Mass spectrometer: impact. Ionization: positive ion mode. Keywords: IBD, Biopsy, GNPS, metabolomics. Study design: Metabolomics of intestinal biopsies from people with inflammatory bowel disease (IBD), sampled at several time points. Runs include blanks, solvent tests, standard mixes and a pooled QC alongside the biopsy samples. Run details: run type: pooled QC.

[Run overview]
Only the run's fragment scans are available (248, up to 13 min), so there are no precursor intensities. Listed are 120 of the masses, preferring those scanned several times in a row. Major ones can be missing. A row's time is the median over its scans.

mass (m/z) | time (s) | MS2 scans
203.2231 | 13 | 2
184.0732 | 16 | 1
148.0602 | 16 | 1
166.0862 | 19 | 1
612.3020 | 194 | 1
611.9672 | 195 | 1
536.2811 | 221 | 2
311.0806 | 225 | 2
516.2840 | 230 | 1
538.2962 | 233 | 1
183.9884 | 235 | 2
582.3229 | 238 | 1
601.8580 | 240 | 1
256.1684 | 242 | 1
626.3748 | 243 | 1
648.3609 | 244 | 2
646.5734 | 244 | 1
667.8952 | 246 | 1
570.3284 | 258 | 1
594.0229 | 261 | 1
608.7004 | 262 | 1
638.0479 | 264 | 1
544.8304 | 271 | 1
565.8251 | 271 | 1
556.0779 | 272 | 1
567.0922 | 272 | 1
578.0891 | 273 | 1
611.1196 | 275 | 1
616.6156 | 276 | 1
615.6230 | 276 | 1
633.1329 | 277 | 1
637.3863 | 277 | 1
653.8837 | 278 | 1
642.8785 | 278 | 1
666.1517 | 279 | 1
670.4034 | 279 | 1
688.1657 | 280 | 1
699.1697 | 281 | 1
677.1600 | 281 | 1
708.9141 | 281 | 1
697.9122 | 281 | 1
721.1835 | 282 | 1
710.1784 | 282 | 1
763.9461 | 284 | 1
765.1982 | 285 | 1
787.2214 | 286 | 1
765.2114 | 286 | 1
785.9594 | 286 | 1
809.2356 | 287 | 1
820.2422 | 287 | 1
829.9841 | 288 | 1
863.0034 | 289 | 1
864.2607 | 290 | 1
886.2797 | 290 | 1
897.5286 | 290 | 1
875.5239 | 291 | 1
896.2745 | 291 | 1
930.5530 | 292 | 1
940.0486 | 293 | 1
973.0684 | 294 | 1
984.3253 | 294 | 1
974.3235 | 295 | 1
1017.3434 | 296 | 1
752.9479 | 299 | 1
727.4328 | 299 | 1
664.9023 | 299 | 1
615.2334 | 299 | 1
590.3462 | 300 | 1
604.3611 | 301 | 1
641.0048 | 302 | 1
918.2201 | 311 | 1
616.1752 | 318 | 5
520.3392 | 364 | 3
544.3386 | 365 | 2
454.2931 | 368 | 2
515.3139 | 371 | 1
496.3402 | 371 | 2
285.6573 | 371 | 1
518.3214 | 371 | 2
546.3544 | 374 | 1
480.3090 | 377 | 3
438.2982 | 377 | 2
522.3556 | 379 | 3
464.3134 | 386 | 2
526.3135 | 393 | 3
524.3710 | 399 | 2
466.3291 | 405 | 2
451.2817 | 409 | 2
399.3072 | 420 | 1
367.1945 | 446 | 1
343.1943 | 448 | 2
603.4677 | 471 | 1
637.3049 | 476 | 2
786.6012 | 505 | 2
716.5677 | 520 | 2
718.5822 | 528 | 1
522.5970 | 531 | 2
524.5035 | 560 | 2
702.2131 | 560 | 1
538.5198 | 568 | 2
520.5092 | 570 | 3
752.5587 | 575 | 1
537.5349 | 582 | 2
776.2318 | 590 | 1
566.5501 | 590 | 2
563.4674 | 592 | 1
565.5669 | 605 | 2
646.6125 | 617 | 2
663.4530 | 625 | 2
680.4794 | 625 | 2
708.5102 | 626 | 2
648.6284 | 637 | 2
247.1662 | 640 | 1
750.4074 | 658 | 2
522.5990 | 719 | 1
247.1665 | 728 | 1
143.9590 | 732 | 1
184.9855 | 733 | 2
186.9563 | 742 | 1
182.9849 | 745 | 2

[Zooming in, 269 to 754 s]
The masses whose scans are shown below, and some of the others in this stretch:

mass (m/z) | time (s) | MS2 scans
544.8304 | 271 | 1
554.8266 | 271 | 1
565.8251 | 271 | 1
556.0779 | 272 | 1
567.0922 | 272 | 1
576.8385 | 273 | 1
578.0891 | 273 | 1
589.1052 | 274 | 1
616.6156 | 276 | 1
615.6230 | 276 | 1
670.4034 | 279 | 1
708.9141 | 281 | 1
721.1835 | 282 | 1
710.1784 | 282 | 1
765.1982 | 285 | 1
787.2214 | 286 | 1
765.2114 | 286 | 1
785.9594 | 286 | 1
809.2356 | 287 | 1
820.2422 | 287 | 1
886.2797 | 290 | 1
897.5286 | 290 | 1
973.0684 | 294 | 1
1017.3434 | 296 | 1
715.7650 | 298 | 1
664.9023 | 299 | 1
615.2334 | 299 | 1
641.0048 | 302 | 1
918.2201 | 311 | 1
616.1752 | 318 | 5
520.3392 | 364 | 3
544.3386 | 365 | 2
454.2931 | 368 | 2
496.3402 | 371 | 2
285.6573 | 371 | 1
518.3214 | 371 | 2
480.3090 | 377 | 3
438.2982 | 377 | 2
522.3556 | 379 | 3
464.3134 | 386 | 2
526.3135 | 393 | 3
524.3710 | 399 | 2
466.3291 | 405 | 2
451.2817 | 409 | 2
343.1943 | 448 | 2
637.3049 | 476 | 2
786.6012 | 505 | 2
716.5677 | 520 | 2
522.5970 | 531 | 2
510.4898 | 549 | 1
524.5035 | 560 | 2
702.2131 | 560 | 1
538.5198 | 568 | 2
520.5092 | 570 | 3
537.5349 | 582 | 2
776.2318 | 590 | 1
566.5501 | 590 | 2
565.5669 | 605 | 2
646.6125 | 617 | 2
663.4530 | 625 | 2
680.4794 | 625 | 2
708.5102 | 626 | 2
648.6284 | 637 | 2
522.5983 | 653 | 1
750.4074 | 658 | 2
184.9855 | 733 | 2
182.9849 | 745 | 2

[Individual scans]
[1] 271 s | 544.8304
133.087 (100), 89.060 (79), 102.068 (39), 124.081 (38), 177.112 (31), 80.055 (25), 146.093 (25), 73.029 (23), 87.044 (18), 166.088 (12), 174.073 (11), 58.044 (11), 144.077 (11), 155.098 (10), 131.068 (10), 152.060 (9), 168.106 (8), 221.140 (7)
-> Low-mass fragments fit 89.060 C4H9O2+, 87.044 C4H7O2+, 73.029 C3H5O2+.

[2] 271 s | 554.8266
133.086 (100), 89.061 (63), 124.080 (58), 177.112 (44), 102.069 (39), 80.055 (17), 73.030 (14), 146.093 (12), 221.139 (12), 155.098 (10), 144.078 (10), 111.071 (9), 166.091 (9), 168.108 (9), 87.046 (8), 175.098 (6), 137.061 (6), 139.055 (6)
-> Low-mass fragments fit 139.055 C11H7+.

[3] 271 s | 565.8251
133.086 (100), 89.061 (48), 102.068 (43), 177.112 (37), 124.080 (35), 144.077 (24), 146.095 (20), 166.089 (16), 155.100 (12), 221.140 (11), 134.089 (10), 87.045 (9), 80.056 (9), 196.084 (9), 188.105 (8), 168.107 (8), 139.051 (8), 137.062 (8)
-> Low-mass fragments fit 87.045 C4H7O2+.

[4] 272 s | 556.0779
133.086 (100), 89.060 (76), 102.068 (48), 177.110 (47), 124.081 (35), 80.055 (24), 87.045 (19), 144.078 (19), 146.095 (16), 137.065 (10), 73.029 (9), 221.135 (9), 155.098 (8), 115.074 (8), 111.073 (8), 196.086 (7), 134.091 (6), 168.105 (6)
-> Low-mass fragments fit 89.060 C4H9O2+, 73.029 C3H5O2+.

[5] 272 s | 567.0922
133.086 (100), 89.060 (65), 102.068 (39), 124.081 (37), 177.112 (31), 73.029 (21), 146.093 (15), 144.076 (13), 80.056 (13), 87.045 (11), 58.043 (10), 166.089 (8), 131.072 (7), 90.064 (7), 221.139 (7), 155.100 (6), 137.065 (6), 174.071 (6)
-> Low-mass fragments fit 89.060 C4H9O2+, 73.029 C3H5O2+.

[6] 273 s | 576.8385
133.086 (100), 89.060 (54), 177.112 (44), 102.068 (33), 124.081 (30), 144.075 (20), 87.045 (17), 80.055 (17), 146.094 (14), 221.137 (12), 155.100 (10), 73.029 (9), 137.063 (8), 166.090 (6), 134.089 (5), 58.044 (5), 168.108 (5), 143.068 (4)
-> Low-mass fragments fit 89.060 C4H9O2+, 87.045 C4H7O2+.

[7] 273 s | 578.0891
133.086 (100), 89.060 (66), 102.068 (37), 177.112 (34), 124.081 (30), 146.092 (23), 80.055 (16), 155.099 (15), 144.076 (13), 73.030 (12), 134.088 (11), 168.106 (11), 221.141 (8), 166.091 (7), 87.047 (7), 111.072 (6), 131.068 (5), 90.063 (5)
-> Low-mass fragments fit 89.060 C4H9O2+.

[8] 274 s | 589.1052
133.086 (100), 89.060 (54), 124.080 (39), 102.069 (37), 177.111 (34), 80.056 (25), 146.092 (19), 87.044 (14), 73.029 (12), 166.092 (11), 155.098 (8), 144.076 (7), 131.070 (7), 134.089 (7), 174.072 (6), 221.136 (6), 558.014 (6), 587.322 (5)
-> Low-mass fragments fit 89.060 C4H9O2+, 87.044 C4H7O2+, 73.029 C3H5O2+.

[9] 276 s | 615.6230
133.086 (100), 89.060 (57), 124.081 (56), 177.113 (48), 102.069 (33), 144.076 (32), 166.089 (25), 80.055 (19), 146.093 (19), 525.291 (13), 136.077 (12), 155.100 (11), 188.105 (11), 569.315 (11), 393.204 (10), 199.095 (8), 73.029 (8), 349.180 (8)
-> Low-mass fragments fit 89.060 C4H9O2+, 73.029 C3H5O2+.

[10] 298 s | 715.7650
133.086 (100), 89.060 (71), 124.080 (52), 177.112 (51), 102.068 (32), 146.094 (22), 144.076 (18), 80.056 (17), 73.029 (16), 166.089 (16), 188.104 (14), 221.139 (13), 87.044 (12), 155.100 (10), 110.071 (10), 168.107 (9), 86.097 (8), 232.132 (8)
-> Low-mass fragments fit 110.071 C5H8N3+, 89.060 C4H9O2+, 87.044 C4H7O2+, 86.097 C5H12N+.

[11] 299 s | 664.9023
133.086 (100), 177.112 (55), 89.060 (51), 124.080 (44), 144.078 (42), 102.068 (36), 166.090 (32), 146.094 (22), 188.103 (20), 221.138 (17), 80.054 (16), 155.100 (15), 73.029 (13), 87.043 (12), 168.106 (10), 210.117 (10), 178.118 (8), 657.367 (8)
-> Low-mass fragments fit 89.060 C4H9O2+, 87.043 C4H7O2+, 73.029 C3H5O2+.

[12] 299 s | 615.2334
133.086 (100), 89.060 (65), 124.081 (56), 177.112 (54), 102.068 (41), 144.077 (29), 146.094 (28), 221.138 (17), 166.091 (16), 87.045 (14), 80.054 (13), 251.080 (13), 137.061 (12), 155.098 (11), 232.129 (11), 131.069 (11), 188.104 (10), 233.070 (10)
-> Low-mass fragments fit 89.060 C4H9O2+, 87.045 C4H7O2+.

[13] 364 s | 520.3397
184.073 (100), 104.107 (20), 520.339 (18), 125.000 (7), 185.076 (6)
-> Likely formula C26H50NO7P ([M+H]+, ion C26H51NO7P+).
Annotated peaks: m/z 104.107 C5H14NO+ | m/z 125.000 C2H6O4P+ | m/z 184.073 C5H15NO4P+ | m/z 520.339 precursor

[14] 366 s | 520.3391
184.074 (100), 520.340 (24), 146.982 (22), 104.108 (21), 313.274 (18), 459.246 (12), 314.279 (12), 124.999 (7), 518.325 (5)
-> Tentatively the lipid LPC 18:2 (C26H50NO7P, [M+H]+).
Annotated peaks: m/z 104.108 C5H14NO+ | m/z 124.999 C2H6O4P+ | m/z 184.074 C5H15NO4P+ | m/z 313.274 C19H37O3+ | m/z 520.340 precursor

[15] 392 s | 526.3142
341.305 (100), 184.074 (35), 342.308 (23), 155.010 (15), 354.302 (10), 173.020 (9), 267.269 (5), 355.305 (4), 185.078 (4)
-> Tentatively the lipid LPS 18:0 (C24H48NO9P, [M+H]+).
Annotated peaks: m/z 155.010 C3H8O5P+ | m/z 184.074 C5H15NO4P+ | m/z 267.269 C18H35O+ | m/z 341.305 C21H41O3+ (C3H8NO6P lost)

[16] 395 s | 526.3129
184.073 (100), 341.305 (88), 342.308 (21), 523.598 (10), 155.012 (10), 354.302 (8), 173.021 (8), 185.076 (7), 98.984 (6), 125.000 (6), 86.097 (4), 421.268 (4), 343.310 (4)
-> Tentatively the lipid LPS 18:0 (C24H48NO9P, [M+H]+).
Annotated peaks: m/z 86.097 C5H12N+ | m/z 98.984 H4O4P+ | m/z 125.000 C2H6O4P+ | m/z 173.021 C3H10O6P+ | m/z 184.073 C5H15NO4P+ | m/z 341.305 C21H41O3+ (C3H8NO6P lost) | m/z 354.302 C21H40NO3+ (C3H9O6P lost)

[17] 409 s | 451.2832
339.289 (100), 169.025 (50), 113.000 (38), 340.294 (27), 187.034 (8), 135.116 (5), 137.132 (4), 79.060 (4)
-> Tentatively CCCCCCCCC=CCCCCCCCC(=O)OCC(O)COP(=O)(O)OC or a related isomer (C22H43O7P, [M+H]+).
Annotated peaks: m/z 113.000 CH6O4P+ | m/z 135.116 C10H15+ | m/z 137.132 C10H17+ | m/z 339.289 C21H39O3+ (CH5O4P lost)

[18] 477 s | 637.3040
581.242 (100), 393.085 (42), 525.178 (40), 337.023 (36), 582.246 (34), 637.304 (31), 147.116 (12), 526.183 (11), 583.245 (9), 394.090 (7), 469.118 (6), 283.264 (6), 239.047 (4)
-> Ion formula probably C33H51O8P2+.
Annotated peaks: m/z 147.116 C11H15+ | m/z 239.047 C11H12O4P+ | m/z 283.264 C18H35O2+ | m/z 337.023 C11H15O8P2+ | m/z 393.085 C15H23O8P2+ | m/z 469.118 C21H27O8P2+ (C12H24 lost) | m/z 525.178 C25H35O8P2+ (C8H16 lost) | m/z 581.242 C29H43O8P2+ (C4H8 lost) | m/z 637.304 precursor
Ranked candidates for C33H50O8P2 [M+H]+: CC(C)(C)c1ccc(OP2(=O)OCC3(CO2)COP(=O)(Oc2ccc(C(C)(C)C)cc2C(C)(C)C)OC3)c(C(C)(C)C)c1, p=0.47 | none of these, p=0.53

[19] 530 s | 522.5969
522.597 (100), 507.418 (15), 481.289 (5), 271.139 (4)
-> Composition C36H76N+; not identified further.

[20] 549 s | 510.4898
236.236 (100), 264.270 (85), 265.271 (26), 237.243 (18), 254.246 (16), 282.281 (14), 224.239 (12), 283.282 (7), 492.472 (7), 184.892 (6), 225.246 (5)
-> Lipid: Cer 32:1;O2 (C32H63NO3, [M+H]+). Only the total of carbons and double bonds is known.
Annotated peaks: m/z 236.236 C16H30N+

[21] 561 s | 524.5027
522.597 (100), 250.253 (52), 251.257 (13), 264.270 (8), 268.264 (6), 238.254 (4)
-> Composition C33H66NO3+; not identified further. Much of the strong signal is not assigned to this ion.

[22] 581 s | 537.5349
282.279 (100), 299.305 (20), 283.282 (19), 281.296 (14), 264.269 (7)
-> Tentatively N-[2-(hexadecanoylamino)ethyl]hexadecanamide, CCCCCCCCCCCCCCCC(=O)NCCNC(=O)CCCCCCCCCCCCCCC or a related isomer (C34H68N2O2, [M+H]+).
Annotated peaks: m/z 264.269 C18H34N+ | m/z 281.296 C18H37N2+ | m/z 282.279 C18H36NO+ | m/z 299.305 C18H39N2O+

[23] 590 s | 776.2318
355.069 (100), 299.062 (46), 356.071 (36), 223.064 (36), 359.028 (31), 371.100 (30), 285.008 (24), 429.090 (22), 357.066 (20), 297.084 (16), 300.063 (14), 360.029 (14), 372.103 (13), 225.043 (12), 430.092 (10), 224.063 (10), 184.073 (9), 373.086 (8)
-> Likely siloxane background ion.

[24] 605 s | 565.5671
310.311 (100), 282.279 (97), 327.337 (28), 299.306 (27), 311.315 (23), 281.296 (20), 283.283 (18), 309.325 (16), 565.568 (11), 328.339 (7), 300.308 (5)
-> [M+H]+ of C36H72N2O2; probably N-[2-(hexadecanoylamino)ethyl]octadecanamide, CCCCCCCCCCCCCCCCCC(=O)NCCNC(=O)CCCCCCCCCCCCCCC or a near isomer.
Annotated peaks: m/z 281.296 C18H37N2+ | m/z 282.279 C18H36NO+ | m/z 299.306 C18H39N2O+ | m/z 310.311 C20H40NO+ | m/z 327.337 C20H43N2O+ | m/z 565.568 precursor

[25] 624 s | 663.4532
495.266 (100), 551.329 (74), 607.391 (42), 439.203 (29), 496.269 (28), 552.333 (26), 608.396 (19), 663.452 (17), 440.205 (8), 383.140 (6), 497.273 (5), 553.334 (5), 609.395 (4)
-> Putatively Tris(2,4-di-tert-butylphenyl)phosphate (C42H63O4P, [M+H]+): CC(C)(C)c1ccc(OP(=O)(Oc2ccc(C(C)(C)C)cc2C(C)(C)C)Oc2ccc(C(C)(C)C)cc2C(C)(C)C)c(C(C)(C)C)c1.
Annotated peaks: m/z 383.140 C22H24O4P+ | m/z 439.203 C26H32O4P+ | m/z 495.266 C30H40O4P+ (C12H24 lost) | m/z 551.329 C34H48O4P+ (C8H16 lost) | m/z 607.391 C38H56O4P+ (C4H8 lost) | m/z 663.452 precursor

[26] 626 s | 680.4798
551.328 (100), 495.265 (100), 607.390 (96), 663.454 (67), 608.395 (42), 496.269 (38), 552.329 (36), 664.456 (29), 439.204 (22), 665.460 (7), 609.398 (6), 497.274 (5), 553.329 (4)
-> Elutes with scan 25, and the two masses fit one molecule, C42H63O4P, as [M+H]+ there and [M+NH4]+ here. [M+NH4]+ of C42H63O4P, probably Tris(2,4-di-tert-butylphenyl)phosphate, CC(C)(C)c1ccc(OP(=O)(Oc2ccc(C(C)(C)C)cc2C(C)(C)C)Oc2ccc(C(C)(C)C)cc2C(C)(C)C)c(C(C)(C)C)c1.
Annotated peaks: m/z 439.204 C26H32O4P+ | m/z 495.265 C30H40O4P+ (C12H27N lost) | m/z 551.328 C34H48O4P+ (C8H19N lost) | m/z 607.390 C38H56O4P+ (C4H11N lost) | m/z 663.454 C42H64O4P+ (NH3 lost)
Ranked candidates for C42H63O4P [M+NH4]+: Tris(2,4-di-tert-butylphenyl)phosphate, CC(C)(C)c1ccc(OP(=O)(Oc2ccc(C(C)(C)C)cc2C(C)(C)C)Oc2ccc(C(C)(C)C)cc2C(C)(C)C)c(C(C)(C)C)c1, p=0.80 | none of these, p=0.20

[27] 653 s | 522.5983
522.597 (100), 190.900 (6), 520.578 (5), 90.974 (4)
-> Ion formula probably C36H76N+.

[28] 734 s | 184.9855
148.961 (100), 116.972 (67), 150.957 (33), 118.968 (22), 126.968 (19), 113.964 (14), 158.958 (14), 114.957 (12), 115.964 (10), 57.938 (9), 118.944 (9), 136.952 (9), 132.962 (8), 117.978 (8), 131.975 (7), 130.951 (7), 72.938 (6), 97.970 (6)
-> Likely inorganic or metal-containing ion.

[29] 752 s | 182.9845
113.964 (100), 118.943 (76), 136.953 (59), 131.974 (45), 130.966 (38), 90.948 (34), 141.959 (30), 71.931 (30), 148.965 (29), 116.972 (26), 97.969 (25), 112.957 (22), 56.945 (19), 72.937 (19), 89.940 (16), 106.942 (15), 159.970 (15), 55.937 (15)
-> Likely inorganic or metal-containing ion.

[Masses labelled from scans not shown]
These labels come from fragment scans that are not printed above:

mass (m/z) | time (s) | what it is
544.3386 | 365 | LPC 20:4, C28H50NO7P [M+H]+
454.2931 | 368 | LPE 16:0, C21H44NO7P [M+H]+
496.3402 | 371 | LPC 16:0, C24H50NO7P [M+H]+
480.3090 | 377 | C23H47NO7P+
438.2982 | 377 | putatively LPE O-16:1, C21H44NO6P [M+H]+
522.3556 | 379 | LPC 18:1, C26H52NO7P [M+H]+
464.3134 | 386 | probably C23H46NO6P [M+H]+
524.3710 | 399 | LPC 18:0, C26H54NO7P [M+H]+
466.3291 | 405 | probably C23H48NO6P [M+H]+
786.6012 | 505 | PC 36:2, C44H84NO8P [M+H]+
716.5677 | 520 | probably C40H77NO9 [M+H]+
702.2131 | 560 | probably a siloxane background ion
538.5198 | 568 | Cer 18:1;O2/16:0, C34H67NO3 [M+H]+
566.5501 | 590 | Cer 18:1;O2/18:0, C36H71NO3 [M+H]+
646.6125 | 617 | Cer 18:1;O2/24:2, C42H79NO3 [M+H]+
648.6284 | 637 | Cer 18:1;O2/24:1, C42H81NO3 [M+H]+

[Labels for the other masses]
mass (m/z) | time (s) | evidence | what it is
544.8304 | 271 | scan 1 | unknown
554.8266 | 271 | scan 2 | unknown
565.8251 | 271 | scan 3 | unknown
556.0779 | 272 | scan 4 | unknown
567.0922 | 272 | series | probably an ethoxylated polymer, one of a series 44.026 Da apart in neutral mass
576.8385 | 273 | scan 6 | unknown
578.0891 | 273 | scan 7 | unknown
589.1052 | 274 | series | probably an ethoxylated polymer, one of a series 44.026 Da apart in neutral mass
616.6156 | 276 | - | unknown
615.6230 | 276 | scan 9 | unknown
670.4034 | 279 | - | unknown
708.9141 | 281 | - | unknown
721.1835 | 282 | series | probably an ethoxylated polymer, one of a series 44.026 Da apart in neutral mass
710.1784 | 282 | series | probably an ethoxylated polymer, one of a series 44.026 Da apart in neutral mass
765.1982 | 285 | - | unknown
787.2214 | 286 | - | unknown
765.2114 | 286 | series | probably an ethoxylated polymer, one of a series 44.026 Da apart in neutral mass
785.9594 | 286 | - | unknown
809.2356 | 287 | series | probably an ethoxylated polymer, one of a series 44.026 Da apart in neutral mass
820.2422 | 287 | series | probably an ethoxylated polymer, one of a series 44.026 Da apart in neutral mass
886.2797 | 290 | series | probably an ethoxylated polymer, one of a series 44.026 Da apart in neutral mass
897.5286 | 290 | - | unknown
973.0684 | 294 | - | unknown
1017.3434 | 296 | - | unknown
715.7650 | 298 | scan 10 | unknown
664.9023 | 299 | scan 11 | unknown
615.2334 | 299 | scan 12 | unknown
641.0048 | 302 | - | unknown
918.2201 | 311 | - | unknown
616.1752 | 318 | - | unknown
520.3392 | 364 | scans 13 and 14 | tentatively LPC 18:2, C26H50NO7P [M+H]+
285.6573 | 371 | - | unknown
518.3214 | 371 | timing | probably [M+Na]+ of the molecule that gives 496.3402 (LPC 16:0)
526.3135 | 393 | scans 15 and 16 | tentatively LPS 18:0, C24H48NO9P [M+H]+
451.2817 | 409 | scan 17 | tentatively CCCCCCCCC=CCCCCCCCC(=O)OCC(O)COP(=O)(O)OC or an isomer, C22H43O7P [M+H]+
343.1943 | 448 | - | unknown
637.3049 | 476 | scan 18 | tentatively C33H51O8P2+
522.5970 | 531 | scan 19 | probably C36H76N+
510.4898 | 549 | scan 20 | Cer 32:1;O2, C32H63NO3 [M+H]+
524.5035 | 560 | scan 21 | probably C33H66NO3+ (the spectrum may be mixed)
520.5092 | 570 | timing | probably [M+H-H2O]+ of the molecule that gives 538.5198 (Cer 18:1;O2/16:0)
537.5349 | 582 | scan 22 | tentatively N-[2-(hexadecanoylamino)ethyl]hexadecanamide or an isomer, C34H68N2O2 [M+H]+, usually a lab contaminant
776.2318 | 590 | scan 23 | probably a siloxane background ion
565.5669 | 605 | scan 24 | likely N-[2-(hexadecanoylamino)ethyl]octadecanamide or an isomer, C36H72N2O2 [M+H]+, usually a lab contaminant
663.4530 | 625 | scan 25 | putatively Tris(2,4-di-tert-butylphenyl)phosphate, C42H63O4P [M+H]+, usually a lab contaminant
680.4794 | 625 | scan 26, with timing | probably [M+NH4]+ of the molecule that gives 663.4530 (putatively Tris(2,4-di-tert-butylphenyl)phosphate), usually a lab contaminant
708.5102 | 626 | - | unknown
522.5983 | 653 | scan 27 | tentatively C36H76N+
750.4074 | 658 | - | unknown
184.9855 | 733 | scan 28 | probably an inorganic or metal-containing ion
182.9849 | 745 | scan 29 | probably an inorganic or metal-containing ion

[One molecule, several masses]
- At 371 s, 2 masses probably come from one molecule, LPC 16:0 (C24H50NO7P): 496.3402 [M+H]+ and 518.3214 [M+Na]+.
- At 568 s, 2 masses probably come from one molecule, Cer 18:1;O2/16:0 (C34H67NO3): 538.5198 [M+H]+ and 520.5092 [M+H-H2O]+.
- At 625 s, 2 masses probably come from one molecule, putatively Tris(2,4-di-tert-butylphenyl)phosphate (C42H63O4P), usually a lab contaminant: 663.4530 [M+H]+ and 680.4794 [M+NH4]+.